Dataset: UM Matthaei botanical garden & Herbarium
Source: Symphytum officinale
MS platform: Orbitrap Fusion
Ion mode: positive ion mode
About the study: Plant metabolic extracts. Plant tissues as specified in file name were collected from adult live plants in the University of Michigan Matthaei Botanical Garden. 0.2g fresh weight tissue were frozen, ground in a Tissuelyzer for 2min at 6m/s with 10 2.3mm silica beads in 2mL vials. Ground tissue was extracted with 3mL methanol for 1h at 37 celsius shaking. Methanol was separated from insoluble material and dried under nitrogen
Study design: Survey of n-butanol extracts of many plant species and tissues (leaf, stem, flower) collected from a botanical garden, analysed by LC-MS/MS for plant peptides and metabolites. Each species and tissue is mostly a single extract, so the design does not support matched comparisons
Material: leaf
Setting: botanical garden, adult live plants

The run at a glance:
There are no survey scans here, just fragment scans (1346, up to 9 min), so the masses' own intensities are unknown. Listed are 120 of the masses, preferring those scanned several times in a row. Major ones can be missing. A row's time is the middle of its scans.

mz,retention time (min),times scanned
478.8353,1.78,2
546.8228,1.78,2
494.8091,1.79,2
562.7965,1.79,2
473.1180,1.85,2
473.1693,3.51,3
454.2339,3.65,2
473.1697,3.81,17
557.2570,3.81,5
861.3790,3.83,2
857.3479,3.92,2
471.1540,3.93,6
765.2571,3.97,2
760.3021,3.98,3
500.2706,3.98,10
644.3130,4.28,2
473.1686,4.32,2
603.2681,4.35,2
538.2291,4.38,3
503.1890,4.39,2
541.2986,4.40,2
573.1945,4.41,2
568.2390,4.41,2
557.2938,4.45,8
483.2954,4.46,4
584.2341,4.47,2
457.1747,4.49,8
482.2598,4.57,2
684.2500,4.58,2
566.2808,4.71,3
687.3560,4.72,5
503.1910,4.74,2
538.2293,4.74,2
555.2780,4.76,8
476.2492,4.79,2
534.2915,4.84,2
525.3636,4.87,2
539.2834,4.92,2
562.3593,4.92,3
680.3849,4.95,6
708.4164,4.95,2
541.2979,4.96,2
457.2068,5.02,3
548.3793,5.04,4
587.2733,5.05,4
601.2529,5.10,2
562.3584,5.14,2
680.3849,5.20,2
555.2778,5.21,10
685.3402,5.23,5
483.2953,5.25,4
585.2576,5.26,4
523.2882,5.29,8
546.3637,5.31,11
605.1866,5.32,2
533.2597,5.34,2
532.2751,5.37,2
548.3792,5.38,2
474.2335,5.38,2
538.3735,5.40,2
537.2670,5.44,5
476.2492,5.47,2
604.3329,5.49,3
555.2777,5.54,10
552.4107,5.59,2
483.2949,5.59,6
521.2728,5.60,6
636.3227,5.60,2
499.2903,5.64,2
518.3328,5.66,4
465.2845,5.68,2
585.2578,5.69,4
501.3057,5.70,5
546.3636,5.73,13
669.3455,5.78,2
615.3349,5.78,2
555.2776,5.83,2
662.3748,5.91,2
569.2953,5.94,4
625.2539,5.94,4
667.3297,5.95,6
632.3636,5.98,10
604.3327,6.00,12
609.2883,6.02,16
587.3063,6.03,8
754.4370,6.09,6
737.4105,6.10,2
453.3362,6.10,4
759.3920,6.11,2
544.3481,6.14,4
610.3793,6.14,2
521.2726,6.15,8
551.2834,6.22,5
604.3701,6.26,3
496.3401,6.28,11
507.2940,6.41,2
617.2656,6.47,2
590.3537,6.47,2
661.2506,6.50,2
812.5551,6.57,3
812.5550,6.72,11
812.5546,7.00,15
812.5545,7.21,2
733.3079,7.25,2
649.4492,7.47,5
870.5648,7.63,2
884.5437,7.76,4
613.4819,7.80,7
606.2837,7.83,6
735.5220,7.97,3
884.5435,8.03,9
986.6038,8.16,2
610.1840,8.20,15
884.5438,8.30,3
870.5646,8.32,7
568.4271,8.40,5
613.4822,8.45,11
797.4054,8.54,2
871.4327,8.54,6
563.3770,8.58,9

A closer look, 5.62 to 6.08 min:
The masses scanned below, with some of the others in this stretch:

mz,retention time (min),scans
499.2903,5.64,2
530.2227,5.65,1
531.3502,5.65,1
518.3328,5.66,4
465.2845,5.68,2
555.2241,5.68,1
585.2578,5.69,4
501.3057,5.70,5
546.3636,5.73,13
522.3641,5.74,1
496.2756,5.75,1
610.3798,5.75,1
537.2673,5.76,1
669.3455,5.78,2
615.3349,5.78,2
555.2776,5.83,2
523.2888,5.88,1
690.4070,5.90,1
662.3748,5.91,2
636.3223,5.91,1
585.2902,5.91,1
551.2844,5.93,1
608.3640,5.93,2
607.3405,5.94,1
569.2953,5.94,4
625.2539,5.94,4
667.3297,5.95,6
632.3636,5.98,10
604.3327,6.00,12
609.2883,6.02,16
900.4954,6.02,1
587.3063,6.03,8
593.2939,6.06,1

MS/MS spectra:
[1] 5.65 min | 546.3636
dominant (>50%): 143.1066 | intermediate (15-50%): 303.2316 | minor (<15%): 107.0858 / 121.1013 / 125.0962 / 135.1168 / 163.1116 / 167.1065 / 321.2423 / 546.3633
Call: Ion formula probably C28H52NO9+. (p = 0.53).
Peak formulas, by exact mass:
  m/z 546.3633 C28H52NO9+ (precursor)
  m/z 167.1065 C10H15O2+
  m/z 163.1116 C11H15O+
  m/z 143.1066 C8H15O2+
  m/z 135.1168 C10H15+
  m/z 125.0962 C8H13O+
  m/z 121.1013 C9H13+

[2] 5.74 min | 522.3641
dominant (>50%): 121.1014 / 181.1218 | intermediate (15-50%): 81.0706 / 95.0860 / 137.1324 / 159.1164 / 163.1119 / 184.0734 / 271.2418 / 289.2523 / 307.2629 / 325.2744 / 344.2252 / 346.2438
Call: Low-mass fragments fit 163.1119 C11H15O+, 159.1164 C12H15+, 137.1324 C10H17+, 121.1014 C9H13+, 95.0860 C7H11+, 81.0706 C6H9+.

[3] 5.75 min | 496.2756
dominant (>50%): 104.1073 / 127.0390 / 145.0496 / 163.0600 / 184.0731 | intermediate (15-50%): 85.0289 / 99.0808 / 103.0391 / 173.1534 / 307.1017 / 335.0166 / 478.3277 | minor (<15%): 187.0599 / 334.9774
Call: Low-mass fragments fit 104.1073 C5H14NO+, 103.0391 C4H7O3+, 99.0808 C6H11O+, 85.0289 C4H5O2+. Possible markers: 104.1073 (choline).

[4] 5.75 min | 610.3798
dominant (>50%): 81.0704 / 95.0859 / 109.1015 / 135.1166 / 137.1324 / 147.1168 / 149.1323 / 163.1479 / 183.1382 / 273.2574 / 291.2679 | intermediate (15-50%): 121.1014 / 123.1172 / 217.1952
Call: C29H56NO12+; most likely C29H52O12 as [M+NH4]+. No structure assigned. (p = 0.82).
Peak formulas, by exact mass:
  m/z 291.2679 C20H35O+
  m/z 273.2574 C20H33+
  m/z 217.1952 C16H25+
  m/z 183.1382 C11H19O2+
  m/z 163.1479 C12H19+
  m/z 149.1323 C11H17+
  m/z 147.1168 C11H15+
  m/z 137.1324 C10H17+
  m/z 135.1166 C10H15+
  m/z 123.1172 C9H15+
  m/z 121.1014 C9H13+
  m/z 109.1015 C8H13+
  m/z 95.0859 C7H11+
  m/z 81.0704 C6H9+

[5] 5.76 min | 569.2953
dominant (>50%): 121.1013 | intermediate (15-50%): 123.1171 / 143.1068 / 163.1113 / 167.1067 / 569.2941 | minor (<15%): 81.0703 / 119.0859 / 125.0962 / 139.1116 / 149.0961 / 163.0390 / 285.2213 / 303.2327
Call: Composition C29H45O11+; not identified further. (p = 0.95).
Peak formulas, by exact mass:
  m/z 569.2941 C29H45O11+ (precursor)
  m/z 303.2327 C20H31O2+
  m/z 285.2213 C20H29O+
  m/z 167.1067 C10H15O2+
  m/z 163.1113 C11H15O+
  m/z 163.0390 C9H7O3+
  m/z 149.0961 C10H13O+
  m/z 143.1068 C8H15O2+
  m/z 139.1116 C9H15O+
  m/z 125.0962 C8H13O+
  m/z 123.1171 C9H15+
  m/z 121.1013 C9H13+
  m/z 119.0859 C9H11+
  m/z 81.0703 C6H9+

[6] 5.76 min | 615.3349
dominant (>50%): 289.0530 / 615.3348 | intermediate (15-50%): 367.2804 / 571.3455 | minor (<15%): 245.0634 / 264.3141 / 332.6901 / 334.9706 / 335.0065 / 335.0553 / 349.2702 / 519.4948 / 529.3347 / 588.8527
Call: Appears at about the same time as scan 4, and together they fit one molecule, C29H52O12, as [M+NH4]+ there and [M+Na]+ here. That would make the ion C29H52NaO12+.
Peak formulas, by exact mass:
  m/z 615.3348 C29H52NaO12+ (precursor)
  m/z 571.3455 C28H52NaO10+ loss of CO2
  m/z 529.3347 C26H50NaO9+ loss of C3H2O3
  m/z 367.2804 C20H40NaO4+
  m/z 349.2702 C20H38NaO3+
  m/z 289.0530 C9H14NaO9+
  m/z 245.0634 C8H14NaO7+

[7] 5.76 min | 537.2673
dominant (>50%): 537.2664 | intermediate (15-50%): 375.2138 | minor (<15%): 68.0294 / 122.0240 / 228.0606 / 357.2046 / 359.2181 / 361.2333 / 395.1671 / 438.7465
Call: C26H42NaO10+; most likely C26H42O10 as [M+Na]+. No structure assigned. (p = 0.93).
Peak formulas, by exact mass:
  m/z 537.2664 C26H42NaO10+ (precursor)
  m/z 395.1671 C18H28NaO8+
  m/z 375.2138 C20H32NaO5+
  m/z 359.2181 C20H32NaO4+
  m/z 357.2046 C20H30NaO4+

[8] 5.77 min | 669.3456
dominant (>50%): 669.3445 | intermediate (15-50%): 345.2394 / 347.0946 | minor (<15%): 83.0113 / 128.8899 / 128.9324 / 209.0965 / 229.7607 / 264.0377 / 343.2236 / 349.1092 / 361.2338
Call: C32H54NaO13+; most likely C32H54O13 as [M+Na]+. No structure assigned. (p = 0.97). Class: Prenol lipids.
Peak formulas, by exact mass:
  m/z 669.3445 C32H54NaO13+ (precursor)
  m/z 361.2338 C20H34NaO4+
  m/z 347.0946 C12H20NaO10+
  m/z 345.2394 C20H34NaO3+
  m/z 343.2236 C20H32NaO3+

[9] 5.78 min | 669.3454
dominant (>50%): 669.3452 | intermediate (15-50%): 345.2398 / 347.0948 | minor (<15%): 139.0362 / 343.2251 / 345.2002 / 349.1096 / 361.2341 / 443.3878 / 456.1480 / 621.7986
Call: C32H54NaO13+; most likely C32H54O13 as [M+Na]+. No structure assigned. (p = 0.97). Class: Prenol lipids.
Peak formulas, by exact mass:
  m/z 669.3452 C32H54NaO13+ (precursor)
  m/z 361.2341 C20H34NaO4+
  m/z 349.1096 C12H22NaO10+
  m/z 347.0948 C12H20NaO10+
  m/z 345.2398 C20H34NaO3+
  m/z 343.2251 C20H32NaO3+
  m/z 139.0362 C5H8NaO3+

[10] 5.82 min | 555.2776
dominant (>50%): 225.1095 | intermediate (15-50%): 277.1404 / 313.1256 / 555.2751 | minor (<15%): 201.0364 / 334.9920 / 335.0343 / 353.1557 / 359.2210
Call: C26H44NaO11+; most likely C26H44O11 as [M+Na]+. No structure assigned. (p = 0.95).
Peak formulas, by exact mass:
  m/z 555.2751 C26H44NaO11+ (precursor)
  m/z 353.1557 C16H26NaO7+
  m/z 313.1256 C13H22NaO7+
  m/z 277.1404 C14H22NaO4+
  m/z 225.1095 C10H18NaO4+

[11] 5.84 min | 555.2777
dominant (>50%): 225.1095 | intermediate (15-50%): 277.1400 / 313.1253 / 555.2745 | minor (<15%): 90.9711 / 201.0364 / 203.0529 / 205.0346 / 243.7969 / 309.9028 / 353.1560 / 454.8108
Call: C26H44NaO11+; most likely C26H44O11 as [M+Na]+. No structure assigned. (p = 0.95).
Peak formulas, by exact mass:
  m/z 555.2745 C26H44NaO11+ (precursor)
  m/z 353.1560 C16H26NaO7+
  m/z 313.1253 C13H22NaO7+
  m/z 277.1400 C14H22NaO4+
  m/z 225.1095 C10H18NaO4+
  m/z 201.0364 C6H10NaO6+

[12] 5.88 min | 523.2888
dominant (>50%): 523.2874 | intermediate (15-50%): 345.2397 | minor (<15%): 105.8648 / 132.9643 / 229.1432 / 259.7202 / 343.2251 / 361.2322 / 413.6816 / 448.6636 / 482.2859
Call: C26H44NaO9+; most likely C26H44O9 as [M+Na]+. No structure assigned. (p = 0.95).
Peak formulas, by exact mass:
  m/z 523.2874 C26H44NaO9+ (precursor)
  m/z 345.2397 C20H34NaO3+
  m/z 343.2251 C20H32NaO3+

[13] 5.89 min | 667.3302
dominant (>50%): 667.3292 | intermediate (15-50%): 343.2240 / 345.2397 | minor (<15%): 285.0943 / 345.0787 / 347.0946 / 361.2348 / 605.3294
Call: C32H52NaO13+; most likely C32H52O13 as [M+Na]+. No structure assigned. (p = 0.99).
Peak formulas, by exact mass:
  m/z 667.3292 C32H52NaO13+ (precursor)
  m/z 605.3294 C31H50NaO10+ loss of CH2O3
  m/z 361.2348 C20H34NaO4+
  m/z 347.0946 C12H20NaO10+
  m/z 345.2397 C20H34NaO3+
  m/z 345.0787 C12H18NaO10+
  m/z 343.2240 C20H32NaO3+

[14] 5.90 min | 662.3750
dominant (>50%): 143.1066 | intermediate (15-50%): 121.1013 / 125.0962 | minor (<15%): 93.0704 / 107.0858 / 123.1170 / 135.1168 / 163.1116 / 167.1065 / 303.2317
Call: Elutes with scan 13, and the two masses fit one molecule, C32H52O13, as [M+Na]+ there and [M+NH4]+ here. The ion is then C32H56NO13+.
Peak formulas, by exact mass:
  m/z 303.2317 C20H31O2+
  m/z 167.1065 C10H15O2+
  m/z 163.1116 C11H15O+
  m/z 143.1066 C8H15O2+
  m/z 135.1168 C10H15+
  m/z 125.0962 C8H13O+
  m/z 121.1013 C9H13+
  m/z 107.0858 C8H11+

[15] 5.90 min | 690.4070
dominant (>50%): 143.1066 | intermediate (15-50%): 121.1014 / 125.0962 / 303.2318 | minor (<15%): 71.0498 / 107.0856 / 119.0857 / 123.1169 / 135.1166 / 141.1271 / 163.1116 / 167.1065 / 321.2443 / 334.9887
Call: Low-mass fragments fit 135.1166 C10H15+, 125.0962 C8H13O+, 121.1014 C9H13+, 107.0856 C8H11+. Candidate ion formulas, none certain: C34H60NO13+, score 0.47.

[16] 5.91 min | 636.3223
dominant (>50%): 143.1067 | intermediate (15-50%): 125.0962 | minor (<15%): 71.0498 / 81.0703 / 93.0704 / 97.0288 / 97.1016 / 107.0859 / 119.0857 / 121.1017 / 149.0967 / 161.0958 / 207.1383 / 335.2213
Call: Candidate ion formulas, none certain: C29H50NO14+, score 0.74. Top candidate: [M+NH4]+ of C29H46O14. If C29H50NO14+: assigned ions: 335.2213 C20H31O4+, 143.1067 C8H15O2+, 125.0962 C8H13O+, 107.0859 C8H11+, 97.1016 C7H13+, 81.0703 C6H9+, 71.0498 C4H7O+.

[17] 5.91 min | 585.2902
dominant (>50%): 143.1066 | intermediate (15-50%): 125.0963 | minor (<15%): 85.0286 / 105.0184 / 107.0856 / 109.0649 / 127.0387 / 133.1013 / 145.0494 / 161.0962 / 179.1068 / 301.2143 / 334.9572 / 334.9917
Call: Ion formula probably C29H45O12+. (p = 0.76).
Peak formulas, by exact mass:
  m/z 179.1068 C11H15O2+
  m/z 161.0962 C11H13O+
  m/z 143.1066 C8H15O2+
  m/z 133.1013 C10H13+
  m/z 127.0387 C6H7O3+
  m/z 125.0963 C8H13O+
  m/z 109.0649 C7H9O+
  m/z 107.0856 C8H11+
  m/z 105.0184 C3H5O4+

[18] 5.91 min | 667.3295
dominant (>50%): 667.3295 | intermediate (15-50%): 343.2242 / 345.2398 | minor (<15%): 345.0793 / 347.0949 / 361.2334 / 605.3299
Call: C32H52NaO13+; most likely C32H52O13 as [M+Na]+. No structure assigned. (p = 0.99).
Peak formulas, by exact mass:
  m/z 667.3295 C32H52NaO13+ (precursor)
  m/z 605.3299 C31H50NaO10+ loss of CH2O3
  m/z 347.0949 C12H20NaO10+
  m/z 345.2398 C20H34NaO3+
  m/z 345.0793 C12H18NaO10+
  m/z 343.2242 C20H32NaO3+

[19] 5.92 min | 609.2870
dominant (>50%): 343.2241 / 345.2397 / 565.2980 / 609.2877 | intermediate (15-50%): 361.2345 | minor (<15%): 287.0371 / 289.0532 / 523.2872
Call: C29H46NaO12+; most likely C29H46O12 as [M+Na]+. No structure assigned. (p = 0.88).
Peak formulas, by exact mass:
  m/z 609.2877 C29H46NaO12+ (precursor)
  m/z 565.2980 C28H46NaO10+ loss of CO2
  m/z 523.2872 C26H44NaO9+ loss of C3H2O3
  m/z 361.2345 C20H34NaO4+
  m/z 345.2397 C20H34NaO3+
  m/z 343.2241 C20H32NaO3+
  m/z 289.0532 C9H14NaO9+
  m/z 287.0371 C9H12NaO9+

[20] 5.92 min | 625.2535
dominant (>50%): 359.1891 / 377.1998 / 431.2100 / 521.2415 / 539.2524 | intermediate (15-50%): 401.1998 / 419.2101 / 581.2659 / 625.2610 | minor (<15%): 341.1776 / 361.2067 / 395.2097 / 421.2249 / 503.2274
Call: C36H37N2O8+; most likely C36H36N2O8 as [M+H]+. No structure assigned. A better scan would help confirm this. (p = 0.85).
Peak formulas, by exact mass:
  m/z 625.2610 C36H37N2O8+ (precursor)
  m/z 581.2659 C35H37N2O6+ loss of CO2
  m/z 401.1998 C29H25N2+
  m/z 395.2097 C24H29NO4+•
  m/z 377.1998 C27H25N2+
  m/z 359.1891 C24H25NO2+•
Structure candidates for C36H36N2O8 [M+H]+, most likely first:
  Cannabisin D, COc1cc(C2c3cc(O)c(OC)cc3C=C(C(=O)NCCc3ccc(O)cc3)C2C(=O)NCCc2ccc(O)cc2)ccc1O: 0.08
  Grossamide or its isomer, COc1cc(C2Oc3c(OC)cc(C=CC(=O)NCCc4ccc(O)cc4)cc3C2C(=O)NCCc2ccc(O)cc2)ccc1O: 0.07
  Heliotropamide, COc1cc(C=C2C(=O)N(CCc3ccc(O)cc3)C(c3ccc(O)c(OC)c3)C2C(=O)NCCc2ccc(O)cc2)ccc1O: 0.04
  COc1cc(C=C(C(=O)NCCc2ccc(O)cc2)C(=Cc2ccc(O)c(OC)c2)C(=O)NCCc2ccc(O)cc2)ccc1O: 0.04
  COc1cc(C2c3cc(O)c(OC)cc3C(=CC(=O)NCCc3ccc(O)cc3)C2C(=O)NCCc2ccc(O)cc2)ccc1O: 0.04
  none of these: 0.73

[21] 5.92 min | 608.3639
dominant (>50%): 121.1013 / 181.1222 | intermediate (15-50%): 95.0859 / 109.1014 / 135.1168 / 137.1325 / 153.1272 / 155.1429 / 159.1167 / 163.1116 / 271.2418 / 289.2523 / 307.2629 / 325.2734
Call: Ion formula probably C29H54NO12+. Another ion of the same compound would help confirm this. (p = 0.64).
Peak formulas, by exact mass:
  m/z 325.2734 C20H37O3+
  m/z 307.2629 C20H35O2+
  m/z 289.2523 C20H33O+
  m/z 271.2418 C20H31+
  m/z 181.1222 C11H17O2+
  m/z 163.1116 C11H15O+
  m/z 159.1167 C12H15+
  m/z 155.1429 C10H19O+
  m/z 153.1272 C10H17O+
  m/z 137.1325 C10H17+
  m/z 135.1168 C10H15+
  m/z 121.1013 C9H13+
  m/z 109.1014 C8H13+
  m/z 95.0859 C7H11+

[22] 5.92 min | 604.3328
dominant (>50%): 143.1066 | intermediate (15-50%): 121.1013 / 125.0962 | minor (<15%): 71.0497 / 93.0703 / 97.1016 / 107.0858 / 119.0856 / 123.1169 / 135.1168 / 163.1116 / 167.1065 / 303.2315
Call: Comes out with scan 19, and together they fit one molecule, C29H46O12, as [M+Na]+ there and [M+NH4]+ here. Without that clue: Candidate ion formulas, none certain: C29H50NO12+, score 0.67. If C29H50NO12+: fragments: 303.2315 C20H31O2+, 167.1065 C10H15O2+, 163.1116 C11H15O+, 143.1066 C8H15O2+, 135.1168 C10H15+, 125.0962 C8H13O+, 121.1013 C9H13+, 107.0858 C8H11+.

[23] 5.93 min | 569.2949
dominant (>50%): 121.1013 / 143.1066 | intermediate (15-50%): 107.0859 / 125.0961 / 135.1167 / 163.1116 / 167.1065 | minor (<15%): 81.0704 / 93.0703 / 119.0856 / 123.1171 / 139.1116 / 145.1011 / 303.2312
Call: Composition C29H45O11+; not identified further. (p = 0.95).
Peak formulas, by exact mass:
  m/z 303.2312 C20H31O2+
  m/z 167.1065 C10H15O2+
  m/z 163.1116 C11H15O+
  m/z 145.1011 C11H13+
  m/z 143.1066 C8H15O2+
  m/z 139.1116 C9H15O+
  m/z 135.1167 C10H15+
  m/z 125.0961 C8H13O+
  m/z 123.1171 C9H15+
  m/z 121.1013 C9H13+
  m/z 119.0856 C9H11+
  m/z 107.0859 C8H11+
  m/z 93.0703 C7H9+
  m/z 81.0704 C6H9+

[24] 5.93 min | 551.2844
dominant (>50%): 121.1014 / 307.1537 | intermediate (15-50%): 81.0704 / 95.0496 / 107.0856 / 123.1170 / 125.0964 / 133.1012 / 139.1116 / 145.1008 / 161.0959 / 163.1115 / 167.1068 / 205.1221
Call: Composition C29H43O10+; not identified further. (p = 0.91).
Peak formulas, by exact mass:
  m/z 307.1537 C17H23O5+
  m/z 205.1221 C13H17O2+
  m/z 167.1068 C10H15O2+
  m/z 163.1115 C11H15O+
  m/z 161.0959 C11H13O+
  m/z 145.1008 C11H13+
  m/z 139.1116 C9H15O+
  m/z 133.1012 C10H13+
  m/z 125.0964 C8H13O+
  m/z 123.1170 C9H15+
  m/z 121.1014 C9H13+
  m/z 107.0856 C8H11+
  m/z 95.0496 C6H7O+
  m/z 81.0704 C6H9+

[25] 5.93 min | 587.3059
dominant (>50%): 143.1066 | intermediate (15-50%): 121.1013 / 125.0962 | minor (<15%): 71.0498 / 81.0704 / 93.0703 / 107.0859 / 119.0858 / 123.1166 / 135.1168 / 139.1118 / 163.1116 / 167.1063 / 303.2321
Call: Comes out with scan 19, and the two masses fit one molecule, C29H46O12, as [M+Na]+ there and [M+H]+ here. That would make the ion C29H47O12+.
Peak formulas, by exact mass:
  m/z 303.2321 C20H31O2+
  m/z 167.1063 C10H15O2+
  m/z 163.1116 C11H15O+
  m/z 143.1066 C8H15O2+
  m/z 135.1168 C10H15+
  m/z 125.0962 C8H13O+
  m/z 123.1166 C9H15+
  m/z 121.1013 C9H13+
  m/z 107.0859 C8H11+
  m/z 93.0703 C7H9+

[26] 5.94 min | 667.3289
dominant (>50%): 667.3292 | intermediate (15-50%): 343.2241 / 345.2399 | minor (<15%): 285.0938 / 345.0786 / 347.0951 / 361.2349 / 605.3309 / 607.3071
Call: C32H52NaO13+; most likely C32H52O13 as [M+Na]+. No structure assigned. (p = 0.99).
Peak formulas, by exact mass:
  m/z 667.3292 C32H52NaO13+ (precursor)
  m/z 605.3309 C31H50NaO10+ loss of CH2O3
  m/z 361.2349 C20H34NaO4+
  m/z 347.0951 C12H20NaO10+
  m/z 345.2399 C20H34NaO3+
  m/z 345.0786 C12H18NaO10+
  m/z 343.2241 C20H32NaO3+

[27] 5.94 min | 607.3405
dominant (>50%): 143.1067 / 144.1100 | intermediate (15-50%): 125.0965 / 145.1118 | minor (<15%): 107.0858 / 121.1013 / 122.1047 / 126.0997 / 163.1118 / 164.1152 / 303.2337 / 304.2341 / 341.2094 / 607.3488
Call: Low-mass fragments fit 125.0965 C8H13O+, 121.1013 C9H13+, 107.0858 C8H11+.

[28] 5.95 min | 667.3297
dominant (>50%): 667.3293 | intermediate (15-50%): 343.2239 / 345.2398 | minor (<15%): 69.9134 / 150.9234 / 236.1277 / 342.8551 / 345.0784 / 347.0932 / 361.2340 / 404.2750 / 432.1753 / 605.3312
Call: C32H52NaO13+; most likely C32H52O13 as [M+Na]+. No structure assigned. (p = 0.98).
Peak formulas, by exact mass:
  m/z 667.3293 C32H52NaO13+ (precursor)
  m/z 605.3312 C31H50NaO10+ loss of CH2O3
  m/z 361.2340 C20H34NaO4+
  m/z 347.0932 C21H15O5+
  m/z 345.2398 C20H34NaO3+
  m/z 345.0784 C12H18NaO10+
  m/z 343.2239 C20H32NaO3+

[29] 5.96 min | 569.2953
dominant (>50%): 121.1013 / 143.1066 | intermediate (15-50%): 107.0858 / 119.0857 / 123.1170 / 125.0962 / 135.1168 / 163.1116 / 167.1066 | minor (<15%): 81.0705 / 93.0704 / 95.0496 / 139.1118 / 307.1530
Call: Composition C29H45O11+; not identified further. (p = 0.95).
Peak formulas, by exact mass:
  m/z 307.1530 C17H23O5+
  m/z 167.1066 C10H15O2+
  m/z 163.1116 C11H15O+
  m/z 143.1066 C8H15O2+
  m/z 139.1118 C9H15O+
  m/z 135.1168 C10H15+
  m/z 125.0962 C8H13O+
  m/z 123.1170 C9H15+
  m/z 121.1013 C9H13+
  m/z 119.0857 C9H11+
  m/z 107.0858 C8H11+
  m/z 95.0496 C6H7O+
  m/z 93.0704 C7H9+
  m/z 81.0705 C6H9+

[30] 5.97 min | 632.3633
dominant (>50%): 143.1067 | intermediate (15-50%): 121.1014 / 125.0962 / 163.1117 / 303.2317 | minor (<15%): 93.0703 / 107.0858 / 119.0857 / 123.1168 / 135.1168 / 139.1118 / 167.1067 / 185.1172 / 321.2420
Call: Candidate ion formulas, none certain: C31H54NO12+, score 0.56. If C31H54NO12+: fragments: 321.2420 C20H33O3+, 303.2317 C20H31O2+, 185.1172 C10H17O3+, 167.1067 C10H15O2+, 163.1117 C11H15O+, 143.1067 C8H15O2+, 135.1168 C10H15+, 125.0962 C8H13O+, 123.1168 C9H15+, 121.1014 C9H13+, 107.0858 C8H11+.

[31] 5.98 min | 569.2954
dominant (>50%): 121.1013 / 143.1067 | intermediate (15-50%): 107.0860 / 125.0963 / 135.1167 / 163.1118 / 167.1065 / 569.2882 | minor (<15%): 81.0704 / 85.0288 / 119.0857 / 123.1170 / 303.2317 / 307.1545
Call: Composition C29H45O11+; not identified further. (p = 0.95).
Peak formulas, by exact mass:
  m/z 307.1545 C17H23O5+
  m/z 303.2317 C20H31O2+
  m/z 167.1065 C10H15O2+
  m/z 163.1118 C11H15O+
  m/z 143.1067 C8H15O2+
  m/z 135.1167 C10H15+
  m/z 125.0963 C8H13O+
  m/z 123.1170 C9H15+
  m/z 121.1013 C9H13+
  m/z 119.0857 C9H11+
  m/z 107.0860 C8H11+
  m/z 85.0288 C4H5O2+
  m/z 81.0704 C6H9+

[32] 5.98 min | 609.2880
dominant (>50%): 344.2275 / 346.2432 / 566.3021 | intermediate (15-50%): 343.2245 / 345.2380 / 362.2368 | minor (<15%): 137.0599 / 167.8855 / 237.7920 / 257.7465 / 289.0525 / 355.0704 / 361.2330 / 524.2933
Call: Ion formula probably C29H46NaO12+. A better scan would help confirm this.

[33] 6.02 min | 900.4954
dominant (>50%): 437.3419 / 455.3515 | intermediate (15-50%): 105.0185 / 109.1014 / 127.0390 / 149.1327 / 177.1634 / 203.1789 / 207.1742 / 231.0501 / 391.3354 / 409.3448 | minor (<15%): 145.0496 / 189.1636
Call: C45H74NO17+; most likely C45H70O17 as [M+NH4]+. No structure assigned. (p = 0.93). Class: Prenol lipids.
Peak formulas, by exact mass:
  m/z 455.3515 C30H47O3+
  m/z 437.3419 C30H45O2+
  m/z 409.3448 C29H45O+
  m/z 391.3354 C29H43+
  m/z 231.0501 C9H11O7+
  m/z 207.1742 C14H23O+
  m/z 203.1789 C15H23+
  m/z 189.1636 C14H21+
  m/z 177.1634 C13H21+
  m/z 149.1327 C11H17+
  m/z 145.0496 C6H9O4+
  m/z 127.0390 C6H7O3+
  m/z 109.1014 C8H13+
  m/z 105.0185 C3H5O4+

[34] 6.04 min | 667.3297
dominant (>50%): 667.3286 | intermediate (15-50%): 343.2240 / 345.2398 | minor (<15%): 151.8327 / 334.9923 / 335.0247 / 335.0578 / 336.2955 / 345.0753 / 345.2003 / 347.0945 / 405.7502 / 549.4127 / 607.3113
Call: C32H52NaO13+; most likely C32H52O13 as [M+Na]+. No structure assigned. (p = 0.96).
Peak formulas, by exact mass:
  m/z 667.3286 C32H52NaO13+ (precursor)
  m/z 347.0945 C12H20NaO10+
  m/z 345.2398 C20H34NaO3+
  m/z 343.2240 C20H32NaO3+
  m/z 335.0578 C10H16NaO11+
  m/z 335.0247 C11H11O12+

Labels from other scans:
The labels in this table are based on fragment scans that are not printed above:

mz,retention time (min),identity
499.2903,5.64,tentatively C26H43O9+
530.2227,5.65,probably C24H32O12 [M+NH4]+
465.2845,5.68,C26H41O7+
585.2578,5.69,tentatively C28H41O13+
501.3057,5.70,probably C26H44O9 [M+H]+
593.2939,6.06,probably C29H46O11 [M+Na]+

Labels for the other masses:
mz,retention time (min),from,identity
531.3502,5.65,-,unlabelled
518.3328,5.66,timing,probably [M+NH4]+ of the molecule that gives 501.3057 (C26H44O9)
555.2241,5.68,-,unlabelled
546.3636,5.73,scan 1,tentatively C28H52NO9+
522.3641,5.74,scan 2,unlabelled
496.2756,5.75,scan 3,unlabelled
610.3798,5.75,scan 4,probably C29H52O12 [M+NH4]+
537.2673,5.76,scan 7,probably C26H42O10 [M+Na]+
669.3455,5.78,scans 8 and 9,probably C32H54O13 [M+Na]+
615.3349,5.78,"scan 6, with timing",probably [M+Na]+ of the molecule that gives 610.3798 (C29H52O12)
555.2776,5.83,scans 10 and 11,probably C26H44O11 [M+Na]+
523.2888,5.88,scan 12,probably C26H44O9 [M+Na]+
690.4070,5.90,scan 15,unlabelled
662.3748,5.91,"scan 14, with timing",probably [M+NH4]+ of the molecule that gives 667.3297 (C32H52O13)
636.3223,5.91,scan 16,unlabelled
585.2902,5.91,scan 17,tentatively C29H45O12+
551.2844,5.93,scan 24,C29H43O10+
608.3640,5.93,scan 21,tentatively C29H54NO12+
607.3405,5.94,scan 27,unlabelled
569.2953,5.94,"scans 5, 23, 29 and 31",C29H45O11+
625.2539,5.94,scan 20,probably C36H36N2O8 [M+H]+
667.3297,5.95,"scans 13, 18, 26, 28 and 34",probably C32H52O13 [M+Na]+
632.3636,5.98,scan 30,unlabelled
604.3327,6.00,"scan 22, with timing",probably [M+NH4]+ of the molecule that gives 609.2883 (C29H46O12)
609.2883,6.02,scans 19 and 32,probably C29H46O12 [M+Na]+
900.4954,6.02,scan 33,probably C45H70O17 [M+NH4]+
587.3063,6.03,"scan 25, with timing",probably [M+H]+ of the molecule that gives 609.2883 (C29H46O12)

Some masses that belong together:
- At 5.70 min, 2 masses probably come from one molecule, C26H44O9: 501.3057 [M+H]+ and 518.3328 [M+NH4]+.
- At 5.75 min, 2 masses probably come from one molecule, C29H52O12: 610.3798 [M+NH4]+ and 615.3349 [M+Na]+.
- At 5.95 min, 2 masses probably come from one molecule, C32H52O13: 667.3297 [M+Na]+ and 662.3748 [M+NH4]+.
- At 6.02 min, 3 masses probably come from one molecule, C29H46O12: 609.2883 [M+Na]+, 587.3063 [M+H]+ and 604.3327 [M+NH4]+.